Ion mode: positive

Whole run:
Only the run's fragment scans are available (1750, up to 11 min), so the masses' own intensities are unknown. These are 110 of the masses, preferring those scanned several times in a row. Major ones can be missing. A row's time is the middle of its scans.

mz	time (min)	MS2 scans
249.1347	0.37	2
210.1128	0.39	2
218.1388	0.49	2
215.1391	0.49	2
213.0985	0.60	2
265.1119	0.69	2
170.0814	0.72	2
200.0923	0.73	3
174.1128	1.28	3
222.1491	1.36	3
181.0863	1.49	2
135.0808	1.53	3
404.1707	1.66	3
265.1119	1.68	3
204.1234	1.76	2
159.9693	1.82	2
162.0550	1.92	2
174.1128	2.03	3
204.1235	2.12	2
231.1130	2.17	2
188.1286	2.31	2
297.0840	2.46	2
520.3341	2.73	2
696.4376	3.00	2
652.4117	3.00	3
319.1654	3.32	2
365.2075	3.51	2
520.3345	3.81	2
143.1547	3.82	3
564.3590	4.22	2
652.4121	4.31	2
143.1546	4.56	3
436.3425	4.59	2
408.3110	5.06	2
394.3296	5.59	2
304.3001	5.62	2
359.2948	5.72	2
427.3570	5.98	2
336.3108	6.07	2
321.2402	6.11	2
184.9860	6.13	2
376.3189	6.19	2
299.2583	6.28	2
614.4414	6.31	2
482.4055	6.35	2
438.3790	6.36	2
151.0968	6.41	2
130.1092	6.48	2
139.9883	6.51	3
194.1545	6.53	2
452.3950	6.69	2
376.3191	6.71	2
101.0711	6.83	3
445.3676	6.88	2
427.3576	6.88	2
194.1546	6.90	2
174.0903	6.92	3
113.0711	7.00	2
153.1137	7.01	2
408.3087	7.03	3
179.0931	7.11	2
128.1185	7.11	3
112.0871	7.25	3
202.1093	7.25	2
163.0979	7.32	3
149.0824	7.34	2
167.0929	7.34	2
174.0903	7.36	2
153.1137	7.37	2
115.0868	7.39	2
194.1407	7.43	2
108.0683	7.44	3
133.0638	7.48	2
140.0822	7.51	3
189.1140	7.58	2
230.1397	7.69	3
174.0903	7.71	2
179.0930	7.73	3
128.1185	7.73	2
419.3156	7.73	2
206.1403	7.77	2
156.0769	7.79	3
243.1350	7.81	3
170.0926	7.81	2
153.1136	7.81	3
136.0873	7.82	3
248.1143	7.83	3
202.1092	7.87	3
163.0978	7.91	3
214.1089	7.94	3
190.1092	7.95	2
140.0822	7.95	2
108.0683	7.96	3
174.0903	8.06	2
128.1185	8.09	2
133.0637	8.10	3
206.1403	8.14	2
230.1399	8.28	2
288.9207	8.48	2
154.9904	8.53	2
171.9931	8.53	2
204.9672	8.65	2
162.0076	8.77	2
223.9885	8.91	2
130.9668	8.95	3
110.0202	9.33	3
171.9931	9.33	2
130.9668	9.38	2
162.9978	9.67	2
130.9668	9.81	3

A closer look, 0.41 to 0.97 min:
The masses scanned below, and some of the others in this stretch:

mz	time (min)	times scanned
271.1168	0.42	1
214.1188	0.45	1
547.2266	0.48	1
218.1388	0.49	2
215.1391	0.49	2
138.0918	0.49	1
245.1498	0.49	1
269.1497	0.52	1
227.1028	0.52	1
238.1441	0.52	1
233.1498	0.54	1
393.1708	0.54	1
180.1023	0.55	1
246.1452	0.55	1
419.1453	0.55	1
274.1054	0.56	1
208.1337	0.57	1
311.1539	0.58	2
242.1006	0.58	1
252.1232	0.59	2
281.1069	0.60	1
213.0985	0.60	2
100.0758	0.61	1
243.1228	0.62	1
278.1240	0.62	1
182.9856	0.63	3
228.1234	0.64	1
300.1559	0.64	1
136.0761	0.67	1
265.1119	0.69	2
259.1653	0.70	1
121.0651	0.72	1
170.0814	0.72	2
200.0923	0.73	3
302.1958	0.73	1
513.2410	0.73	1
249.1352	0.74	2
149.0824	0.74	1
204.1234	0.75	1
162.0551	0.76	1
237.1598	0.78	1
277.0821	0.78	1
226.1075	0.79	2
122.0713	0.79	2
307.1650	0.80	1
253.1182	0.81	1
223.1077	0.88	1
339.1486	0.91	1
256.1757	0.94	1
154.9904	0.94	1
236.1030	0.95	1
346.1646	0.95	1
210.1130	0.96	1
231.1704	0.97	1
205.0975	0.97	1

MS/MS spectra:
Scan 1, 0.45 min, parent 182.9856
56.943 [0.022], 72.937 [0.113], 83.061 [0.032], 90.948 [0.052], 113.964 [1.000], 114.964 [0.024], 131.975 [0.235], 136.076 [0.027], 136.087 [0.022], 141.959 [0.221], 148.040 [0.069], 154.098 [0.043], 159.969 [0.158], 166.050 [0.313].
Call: Likely inorganic or metal-containing ion. Confidence 0.80.

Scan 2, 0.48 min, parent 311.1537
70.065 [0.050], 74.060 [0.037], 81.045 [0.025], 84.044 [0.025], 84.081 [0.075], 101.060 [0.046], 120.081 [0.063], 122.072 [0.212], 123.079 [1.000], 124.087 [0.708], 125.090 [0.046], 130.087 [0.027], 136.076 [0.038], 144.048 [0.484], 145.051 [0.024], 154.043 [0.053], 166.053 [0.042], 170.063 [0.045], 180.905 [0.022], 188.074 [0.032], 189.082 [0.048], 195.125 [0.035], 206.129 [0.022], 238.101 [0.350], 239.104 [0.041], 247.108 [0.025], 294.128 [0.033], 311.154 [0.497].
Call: Formula only (level 4): C14H22N4O2S, [M+H]+.
Peak formulas, by exact mass:
  70.065 = C4H8N+
  84.081 = C5H10N+
  101.060 = C5H9O2+
  120.081 = C8H10N+ (loss of C6H13N3O2S)
  122.072 = C6H8N3+ (loss of C8H15NO2S)
  123.079 = C6H9N3+•
  124.087 = C6H10N3+ (loss of C8H13NO2S)
  144.048 = C6H10NOS+ (loss of C8H13N3O)
  154.043 = C6H8N3S+ (loss of C8H15NO2)
  170.063 = C8H12NOS+ (loss of C6H11N3O)
  238.101 = C11H16N3OS+ (loss of C3H7NO)
  311.154 = precursor

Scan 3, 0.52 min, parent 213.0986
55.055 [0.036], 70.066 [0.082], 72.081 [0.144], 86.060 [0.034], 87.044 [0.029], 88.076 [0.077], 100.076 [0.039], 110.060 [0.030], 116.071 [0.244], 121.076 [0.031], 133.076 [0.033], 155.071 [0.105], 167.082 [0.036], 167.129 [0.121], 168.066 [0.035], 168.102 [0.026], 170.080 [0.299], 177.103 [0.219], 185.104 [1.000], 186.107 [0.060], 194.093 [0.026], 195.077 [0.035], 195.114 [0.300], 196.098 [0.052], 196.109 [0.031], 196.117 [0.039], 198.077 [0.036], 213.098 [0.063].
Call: [M+H]+ of C8H12N4O3; best candidate, uncertain: CN(C=O)c1c(N)n(C)c(=O)n(C)c1=O. Confidence 0.59. Likely class: Diazines.
Peak formulas, by exact mass:
  70.066 = C4H8N+ (loss of C4H5N3O3)
  72.081 = C4H10N+ (loss of C4H3N3O3)
  88.076 = C4H10NO+ (loss of C4H3N3O2)
  116.071 = C5H10NO2+ (loss of C3H3N3O)
  170.080 = C6H10N4O2+•
  185.104 = C7H13N4O2+ (loss of CO)
  213.098 = precursor
Candidates for C8H12N4O3 [M+H]+, with the chance of each:
  0.59 CN(C=O)c1c(N)n(C)c(=O)n(C)c1=O
  0.41 not listed

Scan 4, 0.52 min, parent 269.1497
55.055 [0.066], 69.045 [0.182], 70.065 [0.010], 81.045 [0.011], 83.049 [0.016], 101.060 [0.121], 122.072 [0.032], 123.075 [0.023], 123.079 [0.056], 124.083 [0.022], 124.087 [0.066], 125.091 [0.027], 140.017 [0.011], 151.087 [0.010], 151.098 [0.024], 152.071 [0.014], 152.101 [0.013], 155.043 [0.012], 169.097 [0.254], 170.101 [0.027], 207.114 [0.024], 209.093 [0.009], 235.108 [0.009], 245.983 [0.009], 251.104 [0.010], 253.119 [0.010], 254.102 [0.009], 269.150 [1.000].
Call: Tentative composition C13H21N2O4+. Confidence 0.69.
Peak formulas, by exact mass:
  55.055 = C4H7+
  69.045 = C3H5N2+
  70.065 = C4H8N+ (loss of C9H13NO4)
  81.045 = C4H5N2+ (loss of C9H16O4)
  83.049 = C5H7O+ (loss of C8H14N2O3)
  101.060 = C5H9O2+ (loss of C8H12N2O2)
  152.071 = C8H10NO2+ (loss of C5H11NO2)
  169.097 = C8H13N2O2+ (loss of C5H8O2)
  207.114 = C11H15N2O2+ (loss of C2H6O2)
  253.119 = C12H17N2O4+ (loss of CH4)
  269.150 = precursor
Candidates for C13H21N2O4 [M]+, with the chance of each:
  0.17 O=C(O)CCCCn1cc[n+](CCCCC(=O)O)c1 (in silico)
  0.83 not listed

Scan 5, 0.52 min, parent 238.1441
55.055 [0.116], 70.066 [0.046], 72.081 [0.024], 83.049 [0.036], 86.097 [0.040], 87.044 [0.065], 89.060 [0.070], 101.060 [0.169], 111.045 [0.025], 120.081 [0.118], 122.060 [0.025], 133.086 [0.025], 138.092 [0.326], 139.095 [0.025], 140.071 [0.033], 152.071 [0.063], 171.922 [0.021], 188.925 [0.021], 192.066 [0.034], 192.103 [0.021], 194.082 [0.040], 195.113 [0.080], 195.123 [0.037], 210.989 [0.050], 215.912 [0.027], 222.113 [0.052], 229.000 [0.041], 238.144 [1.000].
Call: C13H20NO3+; most likely C13H19NO3 as [M+H]+. No structure assigned. Confidence 0.72.
Peak formulas, by exact mass:
  55.055 = C4H7+ (loss of C9H13NO3)
  70.066 = C4H8N+ (loss of C9H12O3)
  72.081 = C4H10N+ (loss of C9H10O3)
  83.049 = C5H7O+ (loss of C8H13NO2)
  86.097 = C5H12N+ (loss of C8H8O3)
  87.044 = C4H7O2+ (loss of C9H13NO)
  101.060 = C5H9O2+ (loss of C8H11NO)
  111.045 = C6H7O2+ (loss of C7H13NO)
  120.081 = C8H10N+ (loss of C5H10O3)
  122.060 = C7H8NO+ (loss of C6H12O2)
  138.092 = C8H12NO+ (loss of C5H8O2)
  140.071 = C7H10NO2+ (loss of C6H10O)
  152.071 = C8H10NO2+ (loss of C5H10O)
  192.103 = C11H14NO2+ (loss of C2H6O)
  194.082 = C10H12NO3+ (loss of C3H8)
  222.113 = C12H16NO3+ (loss of CH4)
  238.144 = precursor

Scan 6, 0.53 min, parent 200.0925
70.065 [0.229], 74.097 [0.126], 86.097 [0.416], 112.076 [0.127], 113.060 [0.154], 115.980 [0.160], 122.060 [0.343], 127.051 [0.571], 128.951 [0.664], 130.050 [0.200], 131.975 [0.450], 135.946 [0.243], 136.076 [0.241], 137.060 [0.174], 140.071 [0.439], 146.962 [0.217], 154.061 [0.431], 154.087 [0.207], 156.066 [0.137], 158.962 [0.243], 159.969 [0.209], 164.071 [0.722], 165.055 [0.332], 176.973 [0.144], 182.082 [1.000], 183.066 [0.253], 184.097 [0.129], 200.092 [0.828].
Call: C9H14NO4+; most likely C9H13NO4 as [M+H]+. No structure assigned. Confidence 0.74.
Peak formulas, by exact mass:
  70.065 = C4H8N+ (loss of C5H6O4)
  86.097 = C5H12N+ (loss of C4H2O4)
  112.076 = C6H10NO+ (loss of C3H4O3)
  113.060 = C6H9O2+ (loss of C3H5NO2)
  122.060 = C7H8NO+ (loss of C2H6O3)
  130.050 = C5H8NO3+ (loss of C4H6O)
  136.076 = C8H10NO+ (loss of CH2O2 + H2O)
  137.060 = C8H9O2+ (loss of CH5NO2)
  140.071 = C7H10NO2+ (loss of C2H4O2)
  154.087 = C8H12NO2+ (loss of CH2O2)
  164.071 = C9H10NO2+ (loss of 2 H2O)
  165.055 = C9H9O3+ (loss of H2O + NH3)
  182.082 = C9H12NO3+ (loss of H2O)
  183.066 = C9H11O4+ (loss of NH3)
  200.092 = precursor

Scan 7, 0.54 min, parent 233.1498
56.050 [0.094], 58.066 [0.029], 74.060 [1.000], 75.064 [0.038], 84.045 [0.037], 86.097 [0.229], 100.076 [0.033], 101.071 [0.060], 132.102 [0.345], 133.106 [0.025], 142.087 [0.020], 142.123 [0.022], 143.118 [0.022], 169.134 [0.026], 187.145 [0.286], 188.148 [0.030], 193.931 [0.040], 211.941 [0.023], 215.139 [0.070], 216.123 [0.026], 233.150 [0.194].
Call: C10H21N2O4+; most likely C10H20N2O4 as [M+H]+. No structure assigned. Confidence 0.98. Likely class: Carboxylic acids and derivatives.
Peak formulas, by exact mass:
  56.050 = C3H6N+ (loss of C7H15NO4)
  74.060 = C3H8NO+ (loss of C7H13NO3)
  86.097 = C5H12N+ (loss of C5H9NO4)
  101.071 = C4H9N2O+ (loss of C6H12O3)
  132.102 = C6H14NO2+ (loss of C4H7NO2)
  187.145 = C9H19N2O2+ (loss of CH2O2)
  215.139 = C10H19N2O3+ (loss of H2O)
  233.150 = precursor

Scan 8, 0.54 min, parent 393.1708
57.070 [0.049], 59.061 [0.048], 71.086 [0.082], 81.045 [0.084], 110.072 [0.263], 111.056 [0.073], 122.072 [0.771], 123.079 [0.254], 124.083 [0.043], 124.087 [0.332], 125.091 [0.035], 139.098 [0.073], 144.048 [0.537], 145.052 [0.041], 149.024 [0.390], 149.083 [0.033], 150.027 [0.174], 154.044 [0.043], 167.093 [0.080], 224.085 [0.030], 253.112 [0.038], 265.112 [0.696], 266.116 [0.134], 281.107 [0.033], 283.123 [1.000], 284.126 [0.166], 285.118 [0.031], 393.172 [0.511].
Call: Small ions: 167.093 C7H11N4O+, 139.098 C6H11N4+, 124.087 C6H10N3+, 122.072 C6H8N3+, 111.056 C5H7N2O+, 110.072 C5H8N3+, 81.045 C4H5N2+, 71.086 C5H11+. Possible markers: 110.072 (histidine immonium). Ranked ion formulas (unconfirmed): C17H25N6O3S+ 0.24.

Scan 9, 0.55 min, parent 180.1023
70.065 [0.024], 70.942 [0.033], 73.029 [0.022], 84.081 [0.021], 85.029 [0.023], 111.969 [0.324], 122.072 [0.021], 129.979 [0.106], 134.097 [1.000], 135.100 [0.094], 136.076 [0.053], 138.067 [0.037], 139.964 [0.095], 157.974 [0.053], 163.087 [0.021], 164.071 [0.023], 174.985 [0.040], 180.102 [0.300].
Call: C10H14NO2+; most likely C10H13NO2 as [M+H]+. No structure assigned. A better scan would help confirm this. Confidence 0.91.
Peak formulas, by exact mass:
  134.097 = C9H12N+ (loss of CH2O2)
  136.076 = C8H10NO+ (loss of C2H4O)
  180.102 = precursor
Candidates for C10H13NO2 [M+H]+, with the chance of each:
  0.10 N-Methylphenylalanine, CNC(Cc1ccccc1)C(=O)O
  0.90 not listed

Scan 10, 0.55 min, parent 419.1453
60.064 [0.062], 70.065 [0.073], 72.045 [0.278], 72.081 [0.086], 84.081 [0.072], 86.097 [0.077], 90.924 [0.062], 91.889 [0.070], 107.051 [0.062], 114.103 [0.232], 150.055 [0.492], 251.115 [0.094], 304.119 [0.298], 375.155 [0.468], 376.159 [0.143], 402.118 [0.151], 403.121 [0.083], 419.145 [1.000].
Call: Level 4: C20H23N2O8+.
Peak formulas, by exact mass:
  70.065 = C4H8N+
  72.045 = C3H6NO+
  72.081 = C4H10N+
  84.081 = C5H10N+
  86.097 = C5H12N+
  150.055 = C8H8NO2+
  251.115 = C13H17NO4+•
  304.119 = C16H18NO5+ (loss of C4H5NO3)
  375.155 = C19H23N2O6+ (loss of CO2)
  402.118 = C20H20NO8+ (loss of NH3)
  419.145 = precursor

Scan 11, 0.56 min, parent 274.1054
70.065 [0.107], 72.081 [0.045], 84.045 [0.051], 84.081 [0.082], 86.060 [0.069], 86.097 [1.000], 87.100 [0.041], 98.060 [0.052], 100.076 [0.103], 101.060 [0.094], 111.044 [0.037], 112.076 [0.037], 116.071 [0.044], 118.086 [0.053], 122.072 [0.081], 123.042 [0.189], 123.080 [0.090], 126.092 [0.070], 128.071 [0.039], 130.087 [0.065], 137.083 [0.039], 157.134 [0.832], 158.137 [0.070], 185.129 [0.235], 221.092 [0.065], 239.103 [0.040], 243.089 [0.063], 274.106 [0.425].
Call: Composition C13H17NNaO4+; not identified further. Another ion of the same compound would help confirm this. Confidence 0.96.
Peak formulas, by exact mass:
  70.065 = C4H8N+
  72.081 = C4H10N+
  84.045 = C4H6NO+ (loss of C9H11NaO3)
  84.081 = C5H10N+ (loss of C8H7NaO4)
  86.060 = C4H8NO+ (loss of C9H9NaO3)
  86.097 = C5H12N+ (loss of C8H5NaO4)
  98.060 = C5H8NO+ (loss of C8H9NaO3)
  100.076 = C5H10NO+ (loss of C8H7NaO3)
  101.060 = C5H9O2+ (loss of C8H8NNaO2)
  116.071 = C5H10NO2+ (loss of C8H7NaO2)
  118.086 = C5H12NO2+ (loss of C8H5NaO2)
  123.042 = C5H8NaO2+ (loss of C8H9NO2)
  126.092 = C7H12NO+ (loss of C6H5NaO3)
  130.087 = C6H12NO2+ (loss of C7H5NaO2)
  274.106 = precursor

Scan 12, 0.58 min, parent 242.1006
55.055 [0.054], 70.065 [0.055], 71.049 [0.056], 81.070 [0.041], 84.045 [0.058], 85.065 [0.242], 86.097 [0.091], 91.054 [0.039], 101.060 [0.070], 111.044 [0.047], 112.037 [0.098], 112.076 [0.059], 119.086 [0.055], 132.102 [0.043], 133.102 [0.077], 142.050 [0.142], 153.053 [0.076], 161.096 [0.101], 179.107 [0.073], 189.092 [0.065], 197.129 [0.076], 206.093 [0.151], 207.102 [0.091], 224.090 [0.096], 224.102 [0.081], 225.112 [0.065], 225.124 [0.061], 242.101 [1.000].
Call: [M+Na]+ of C9H17NO5; best candidate, uncertain: pantothenic acid, CC(C)(CO)C(O)C(=O)NCCC(=O)O. A better scan would help confirm this. Confidence 0.52.
Peak formulas, by exact mass:
  55.055 = C4H7+ (loss of C5H10NNaO5)
  70.065 = C4H8N+ (loss of C5H9NaO5)
  71.049 = C4H7O+ (loss of C5H10NNaO4)
  81.070 = C6H9+ (loss of C3H8NNaO5)
  84.045 = C4H6NO+ (loss of C5H11NaO4)
  85.065 = C5H9O+ (loss of C4H8NNaO4)
  86.097 = C5H12N+ (loss of C4H5NaO5)
  91.054 = C7H7+
  101.060 = C5H9O2+ (loss of C4H8NNaO3)
  111.044 = C6H7O2+
  112.037 = C3H7NNaO2+ (loss of C6H10O3)
  112.076 = C6H10NO+ (loss of C3H7NaO4)
  119.086 = C9H11+
  132.102 = C6H14NO2+ (loss of C3H3NaO3)
  142.050 = C6H8NO3+
  153.053 = C6H10NaO3+ (loss of C3H7NO2)
  224.090 = C9H15NNaO4+ (loss of H2O)
  242.101 = precursor
Candidates for C9H17NO5 [M+Na]+, with the chance of each:
  0.52 pantothenic acid, CC(C)(CO)C(O)C(=O)NCCC(=O)O
  0.48 not listed

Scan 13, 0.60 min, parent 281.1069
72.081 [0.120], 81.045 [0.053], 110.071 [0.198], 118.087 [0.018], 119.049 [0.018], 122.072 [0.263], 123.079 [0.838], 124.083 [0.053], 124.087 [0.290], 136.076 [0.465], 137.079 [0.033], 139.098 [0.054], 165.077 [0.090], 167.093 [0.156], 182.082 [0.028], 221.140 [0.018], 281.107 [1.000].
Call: [M+H]+ of C12H16N4O2S; best candidate, uncertain: Cc1ncc(Cn2c(C)c(CCO)sc2=O)c(N)n1. Confidence 0.51.
Peak formulas, by exact mass:
  72.081 = C4H10N+
  81.045 = C4H5N2+
  110.071 = C5H8N3+ (loss of C7H9NO2S)
  122.072 = C6H8N3+ (loss of C6H9NO2S)
  123.079 = C6H9N3+•
  124.087 = C6H10N3+ (loss of C6H7NO2S)
  136.076 = C8H10NO+ (loss of C4H7N3OS)
  139.098 = C6H11N4+ (loss of C6H6O2S)
  165.077 = C7H9N4O+ (loss of C5H8OS)
  167.093 = C7H11N4O+ (loss of C5H6OS)
  281.107 = precursor
Candidates, with the chance of each:
  0.51 Cc1ncc(Cn2c(C)c(CCO)sc2=O)c(N)n1 as [M+H]+
  0.06 Cc1ncc(C[n+]2csc(CCOO)c2C)c(N)n1 as [M]+
  0.04 CC1=C(CCO)S(=O)C=[N+]1Cc1cnc(C)nc1N as [M]+
  0.03 Cc1ncc(C[n+]2csc(C(O)CO)c2C)c(N)n1 as [M]+
  0.36 not listed

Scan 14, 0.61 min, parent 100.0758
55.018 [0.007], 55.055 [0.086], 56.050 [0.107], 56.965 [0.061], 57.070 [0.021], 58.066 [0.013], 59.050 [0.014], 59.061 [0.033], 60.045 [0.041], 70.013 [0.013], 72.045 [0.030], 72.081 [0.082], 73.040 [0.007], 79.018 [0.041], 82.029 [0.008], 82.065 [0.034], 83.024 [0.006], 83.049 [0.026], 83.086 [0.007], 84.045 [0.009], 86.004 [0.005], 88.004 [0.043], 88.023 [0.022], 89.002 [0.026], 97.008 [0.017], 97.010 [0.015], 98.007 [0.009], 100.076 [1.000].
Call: Composition C5H10NO+; not identified further. Confidence 1.00.
Peak formulas, by exact mass:
  55.018 = C3H3O+ (loss of C2H7N)
  55.055 = C4H7+ (loss of CH3NO)
  56.050 = C3H6N+ (loss of C2H4O)
  57.070 = C4H9+ (loss of HNCO)
  58.066 = C3H8N+ (loss of C2H2O)
  59.050 = C3H7O+ (loss of C2H3N)
  60.045 = C2H6NO+ (loss of C3H4)
  72.045 = C3H6NO+ (loss of C2H4)
  72.081 = C4H10N+ (loss of CO)
  82.065 = C5H8N+ (loss of H2O)
  83.049 = C5H7O+ (loss of NH3)
  84.045 = C4H6NO+ (loss of CH4)
  100.076 = precursor

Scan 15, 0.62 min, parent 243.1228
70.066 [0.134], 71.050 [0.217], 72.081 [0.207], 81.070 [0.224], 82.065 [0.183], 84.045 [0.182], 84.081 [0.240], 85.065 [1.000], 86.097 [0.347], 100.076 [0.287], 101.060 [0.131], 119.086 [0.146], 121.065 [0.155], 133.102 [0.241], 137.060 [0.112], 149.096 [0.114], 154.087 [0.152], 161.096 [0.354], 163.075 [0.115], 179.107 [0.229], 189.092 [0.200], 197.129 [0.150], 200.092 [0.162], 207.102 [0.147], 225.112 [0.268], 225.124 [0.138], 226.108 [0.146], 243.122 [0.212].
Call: Losses from the precursor: H2O to 225.112, 3 H2O to 189.092, CH2O2 + H2O to 179.107, C6H10O5 to 81.070. Small ions: 149.096 C10H13O+, 137.060 C8H9O2+, 133.102 C10H13+, 121.065 C8H9O+, 119.086 C9H11+, 101.060 C5H9O2+, 100.076 C5H10NO+, 86.097 C5H12N+, 85.065 C5H9O+, 84.081 C5H10N+, 84.045 C4H6NO+, 82.065 C5H8N+, 81.070 C6H9+, 72.081 C4H10N+, 71.050 C4H7O+, 70.066 C4H8N+. Possible markers: 86.097 (leucine or isoleucine immonium), 84.081 (lysine or pipecolate immonium), 84.045 (glutamate or glutamine fragment).

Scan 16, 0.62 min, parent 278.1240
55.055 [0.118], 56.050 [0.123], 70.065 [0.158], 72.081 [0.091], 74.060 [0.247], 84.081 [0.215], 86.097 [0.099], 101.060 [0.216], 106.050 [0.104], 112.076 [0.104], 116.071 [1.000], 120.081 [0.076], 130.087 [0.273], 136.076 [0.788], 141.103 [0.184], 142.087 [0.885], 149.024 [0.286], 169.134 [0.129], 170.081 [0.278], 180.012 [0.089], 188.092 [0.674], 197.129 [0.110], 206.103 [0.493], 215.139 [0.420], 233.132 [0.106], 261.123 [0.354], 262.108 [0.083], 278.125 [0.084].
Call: C11H20NO7+; most likely C11H19NO7 as [M+H]+. No structure assigned. Confidence 0.91.
Peak formulas, by exact mass:
  55.055 = C4H7+
  56.050 = C3H6N+
  70.065 = C4H8N+
  72.081 = C4H10N+
  74.060 = C3H8NO+
  84.081 = C5H10N+ (loss of C6H10O7)
  86.097 = C5H12N+ (loss of C6H8O7)
  101.060 = C5H9O2+ (loss of C6H11NO5)
  106.050 = C3H8NO3+ (loss of C8H12O4)
  112.076 = C6H10NO+ (loss of C5H10O6)
  116.071 = C5H10NO2+ (loss of C6H10O5)
  120.081 = C8H10N+
  130.087 = C6H12NO2+ (loss of C5H8O5)
  136.076 = C8H10NO+
  142.087 = C7H12NO2+ (loss of C4H8O5)
  149.024 = C8H5O3+
  170.081 = C8H12NO3+ (loss of C3H8O4)
  188.092 = C8H14NO4+ (loss of C3H6O3)
  206.103 = C8H16NO5+ (loss of C3H4O2)
  278.125 = precursor

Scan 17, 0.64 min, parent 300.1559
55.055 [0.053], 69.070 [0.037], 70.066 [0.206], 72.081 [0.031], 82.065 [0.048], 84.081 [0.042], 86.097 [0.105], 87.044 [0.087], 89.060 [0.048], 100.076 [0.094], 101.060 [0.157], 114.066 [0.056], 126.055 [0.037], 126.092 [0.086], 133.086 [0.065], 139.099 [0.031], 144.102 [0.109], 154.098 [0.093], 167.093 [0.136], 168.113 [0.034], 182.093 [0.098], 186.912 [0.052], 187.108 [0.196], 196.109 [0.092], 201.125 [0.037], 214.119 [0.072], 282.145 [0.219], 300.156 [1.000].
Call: Tentative composition C13H22N3O5+. A better scan would help confirm this. Confidence 0.73.
Peak formulas, by exact mass:
  55.055 = C4H7+
  69.070 = C5H9+
  70.066 = C4H8N+
  72.081 = C4H10N+
  82.065 = C5H8N+
  84.081 = C5H10N+
  86.097 = C5H12N+
  87.044 = C4H7O2+
  89.060 = C4H9O2+
  100.076 = C5H10NO+
  101.060 = C5H9O2+ (loss of C8H13N3O3)
  114.066 = C4H8N3O+ (loss of C9H14O4)
  126.055 = C6H8NO2+ (loss of C7H14N2O3)
  126.092 = C7H12NO+ (loss of C6H10N2O4)
  133.086 = C6H13O3+ (loss of C7H9N3O2)
  144.102 = C7H14NO2+ (loss of C6H8N2O3)
  154.098 = C7H12N3O+ (loss of C6H10O4)
  168.113 = C8H14N3O+ (loss of C5H8O4)
  182.093 = C8H12N3O2+ (loss of C5H10O3)
  187.108 = C8H15N2O3+ (loss of C5H7NO2)
  196.109 = C9H14N3O2+ (loss of C4H8O3)
  201.125 = C9H17N2O3+ (loss of C4H5NO2)
  214.119 = C9H16N3O3+ (loss of C4H6O2)
  282.145 = C13H20N3O4+ (loss of H2O)
  300.156 = precursor

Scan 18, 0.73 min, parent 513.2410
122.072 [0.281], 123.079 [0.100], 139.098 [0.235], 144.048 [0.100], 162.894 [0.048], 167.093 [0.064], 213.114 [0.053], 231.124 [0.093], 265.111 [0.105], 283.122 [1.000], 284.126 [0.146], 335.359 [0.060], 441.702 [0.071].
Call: Small ions: 167.093 C7H11N4O+, 139.098 C6H11N4+, 122.072 C6H8N3+.

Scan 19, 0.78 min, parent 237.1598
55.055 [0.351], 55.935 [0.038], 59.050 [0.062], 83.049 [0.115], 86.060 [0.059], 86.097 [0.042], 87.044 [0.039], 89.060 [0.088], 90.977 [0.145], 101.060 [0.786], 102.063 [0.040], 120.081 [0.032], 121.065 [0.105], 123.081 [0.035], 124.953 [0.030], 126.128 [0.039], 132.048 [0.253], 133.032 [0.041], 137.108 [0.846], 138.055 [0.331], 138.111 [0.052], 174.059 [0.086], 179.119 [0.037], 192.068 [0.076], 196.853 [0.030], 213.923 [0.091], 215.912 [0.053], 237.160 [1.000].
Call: Composition C13H21N2O2+; not identified further. Confidence 0.99.
Peak formulas, by exact mass:
  55.055 = C4H7+ (loss of C9H14N2O2)
  59.050 = C3H7O+ (loss of C10H14N2O)
  83.049 = C5H7O+ (loss of C8H14N2O)
  86.060 = C4H8NO+ (loss of C9H13NO)
  86.097 = C5H12N+ (loss of C8H9NO2)
  87.044 = C4H7O2+ (loss of C9H14N2)
  101.060 = C5H9O2+ (loss of C8H12N2)
  121.065 = C8H9O+ (loss of C5H12N2O)
  123.081 = C8H11O+ (loss of C5H10N2O)
  126.128 = C8H16N+ (loss of C5H5NO2)
  137.108 = C8H13N2+ (loss of C5H8O2)
  138.055 = C7H8NO2+ (loss of C6H13N)
  179.119 = C10H15N2O+ (loss of C3H6O)
  237.160 = precursor

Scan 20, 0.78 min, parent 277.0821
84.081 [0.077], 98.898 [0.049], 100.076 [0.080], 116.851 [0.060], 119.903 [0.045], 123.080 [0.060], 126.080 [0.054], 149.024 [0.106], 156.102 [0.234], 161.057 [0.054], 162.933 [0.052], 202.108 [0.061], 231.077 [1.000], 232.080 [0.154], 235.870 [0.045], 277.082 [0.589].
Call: Losses from the precursor: CH2O2 to 231.077. Ranked ion formulas (unconfirmed): C13H13N2O5+ 0.78. The first would be C13H12N2O5 as [M+H]+. If C13H13N2O5+: peaks explained: 231.077 C12H11N2O3+, 149.024 C8H5O3+.

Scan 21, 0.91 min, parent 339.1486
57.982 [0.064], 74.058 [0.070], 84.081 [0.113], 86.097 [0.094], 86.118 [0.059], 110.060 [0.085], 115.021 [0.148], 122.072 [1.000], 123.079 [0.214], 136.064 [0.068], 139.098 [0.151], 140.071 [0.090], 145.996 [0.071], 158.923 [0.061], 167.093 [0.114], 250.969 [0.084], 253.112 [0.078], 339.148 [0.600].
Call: Ranked ion formulas (unconfirmed): C15H23N4O3S+ 0.61. The first would be C15H22N4O3S as [M+H]+. If C15H23N4O3S+: assigned product ions: 253.112 C11H17N4OS+, 167.093 C7H11N4O+, 140.071 C7H10NO2+, 139.098 C6H11N4+, 122.072 C6H8N3+, 115.021 C5H7OS+, 110.060 C6H8NO+, 86.097 C5H12N+, 84.081 C5H10N+.

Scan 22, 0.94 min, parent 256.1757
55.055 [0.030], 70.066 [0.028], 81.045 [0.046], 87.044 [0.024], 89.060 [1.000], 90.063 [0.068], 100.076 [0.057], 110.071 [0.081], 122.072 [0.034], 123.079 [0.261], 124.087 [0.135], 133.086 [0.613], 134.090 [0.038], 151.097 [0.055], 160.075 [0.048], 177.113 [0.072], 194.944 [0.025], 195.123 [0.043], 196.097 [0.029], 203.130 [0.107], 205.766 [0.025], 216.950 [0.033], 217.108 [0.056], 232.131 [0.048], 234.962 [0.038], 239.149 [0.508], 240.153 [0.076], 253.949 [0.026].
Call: Composition C10H26NO6+; not identified further. Another ion of the same compound would help confirm this. Confidence 0.97.
Peak formulas, by exact mass:
  89.060 = C4H9O2+
  133.086 = C6H13O3+
  151.097 = C6H15O4+ (loss of C4H11NO2)
  177.113 = C8H17O4+
  195.123 = C8H19O5+ (loss of C2H7NO)
  239.149 = C10H23O6+ (loss of NH3)

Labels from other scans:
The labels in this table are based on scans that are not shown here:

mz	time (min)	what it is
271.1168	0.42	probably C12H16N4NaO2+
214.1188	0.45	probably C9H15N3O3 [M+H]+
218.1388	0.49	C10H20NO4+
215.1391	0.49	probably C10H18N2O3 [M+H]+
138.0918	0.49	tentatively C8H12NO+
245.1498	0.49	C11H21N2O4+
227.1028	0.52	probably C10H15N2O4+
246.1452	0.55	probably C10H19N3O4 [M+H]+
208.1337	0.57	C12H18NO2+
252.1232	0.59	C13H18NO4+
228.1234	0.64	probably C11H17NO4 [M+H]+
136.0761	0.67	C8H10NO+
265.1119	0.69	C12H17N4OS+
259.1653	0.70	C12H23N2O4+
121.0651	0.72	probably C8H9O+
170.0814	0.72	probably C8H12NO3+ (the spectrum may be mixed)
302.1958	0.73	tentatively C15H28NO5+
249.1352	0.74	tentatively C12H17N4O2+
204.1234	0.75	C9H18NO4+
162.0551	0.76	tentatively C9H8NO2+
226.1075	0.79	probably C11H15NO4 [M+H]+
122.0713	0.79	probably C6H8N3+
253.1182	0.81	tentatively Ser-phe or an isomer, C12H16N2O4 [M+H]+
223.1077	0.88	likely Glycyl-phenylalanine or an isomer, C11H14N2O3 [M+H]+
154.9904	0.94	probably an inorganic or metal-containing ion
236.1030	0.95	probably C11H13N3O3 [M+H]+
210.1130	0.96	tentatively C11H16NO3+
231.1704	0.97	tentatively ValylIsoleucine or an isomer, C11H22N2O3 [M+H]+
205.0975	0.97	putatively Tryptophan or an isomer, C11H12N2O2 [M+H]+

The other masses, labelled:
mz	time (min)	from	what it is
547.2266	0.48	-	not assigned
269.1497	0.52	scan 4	tentatively C13H21N2O4+
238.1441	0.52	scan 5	probably C13H19NO3 [M+H]+
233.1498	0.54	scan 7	probably C10H20N2O4 [M+H]+
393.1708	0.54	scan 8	not assigned
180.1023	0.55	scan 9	probably C10H13NO2 [M+H]+
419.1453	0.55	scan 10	C20H23N2O8+
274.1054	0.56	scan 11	probably C13H17NNaO4+
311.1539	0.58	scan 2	probably C14H22N4O2S [M+H]+
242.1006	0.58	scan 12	tentatively pantothenic acid, C9H17NO5 [M+Na]+
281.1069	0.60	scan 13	tentatively Cc1ncc(Cn2c(C)c(CCO)sc2=O)c(N)n1, C12H16N4O2S [M+H]+
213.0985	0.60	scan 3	tentatively CN(C=O)c1c(N)n(C)c(=O)n(C)c1=O, C8H12N4O3 [M+H]+
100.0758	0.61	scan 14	C5H10NO+
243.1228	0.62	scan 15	not assigned
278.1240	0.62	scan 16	probably C11H19NO7 [M+H]+
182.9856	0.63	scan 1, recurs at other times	probably an inorganic or metal-containing ion (perhaps background, or a peak's tail)
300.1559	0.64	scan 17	tentatively C13H22N3O5+
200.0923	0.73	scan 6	probably C9H13NO4 [M+H]+
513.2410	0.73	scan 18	not assigned
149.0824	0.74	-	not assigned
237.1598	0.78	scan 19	C13H21N2O2+
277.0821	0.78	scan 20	not assigned
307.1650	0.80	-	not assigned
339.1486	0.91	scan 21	not assigned
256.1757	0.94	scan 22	probably C10H26NO6+
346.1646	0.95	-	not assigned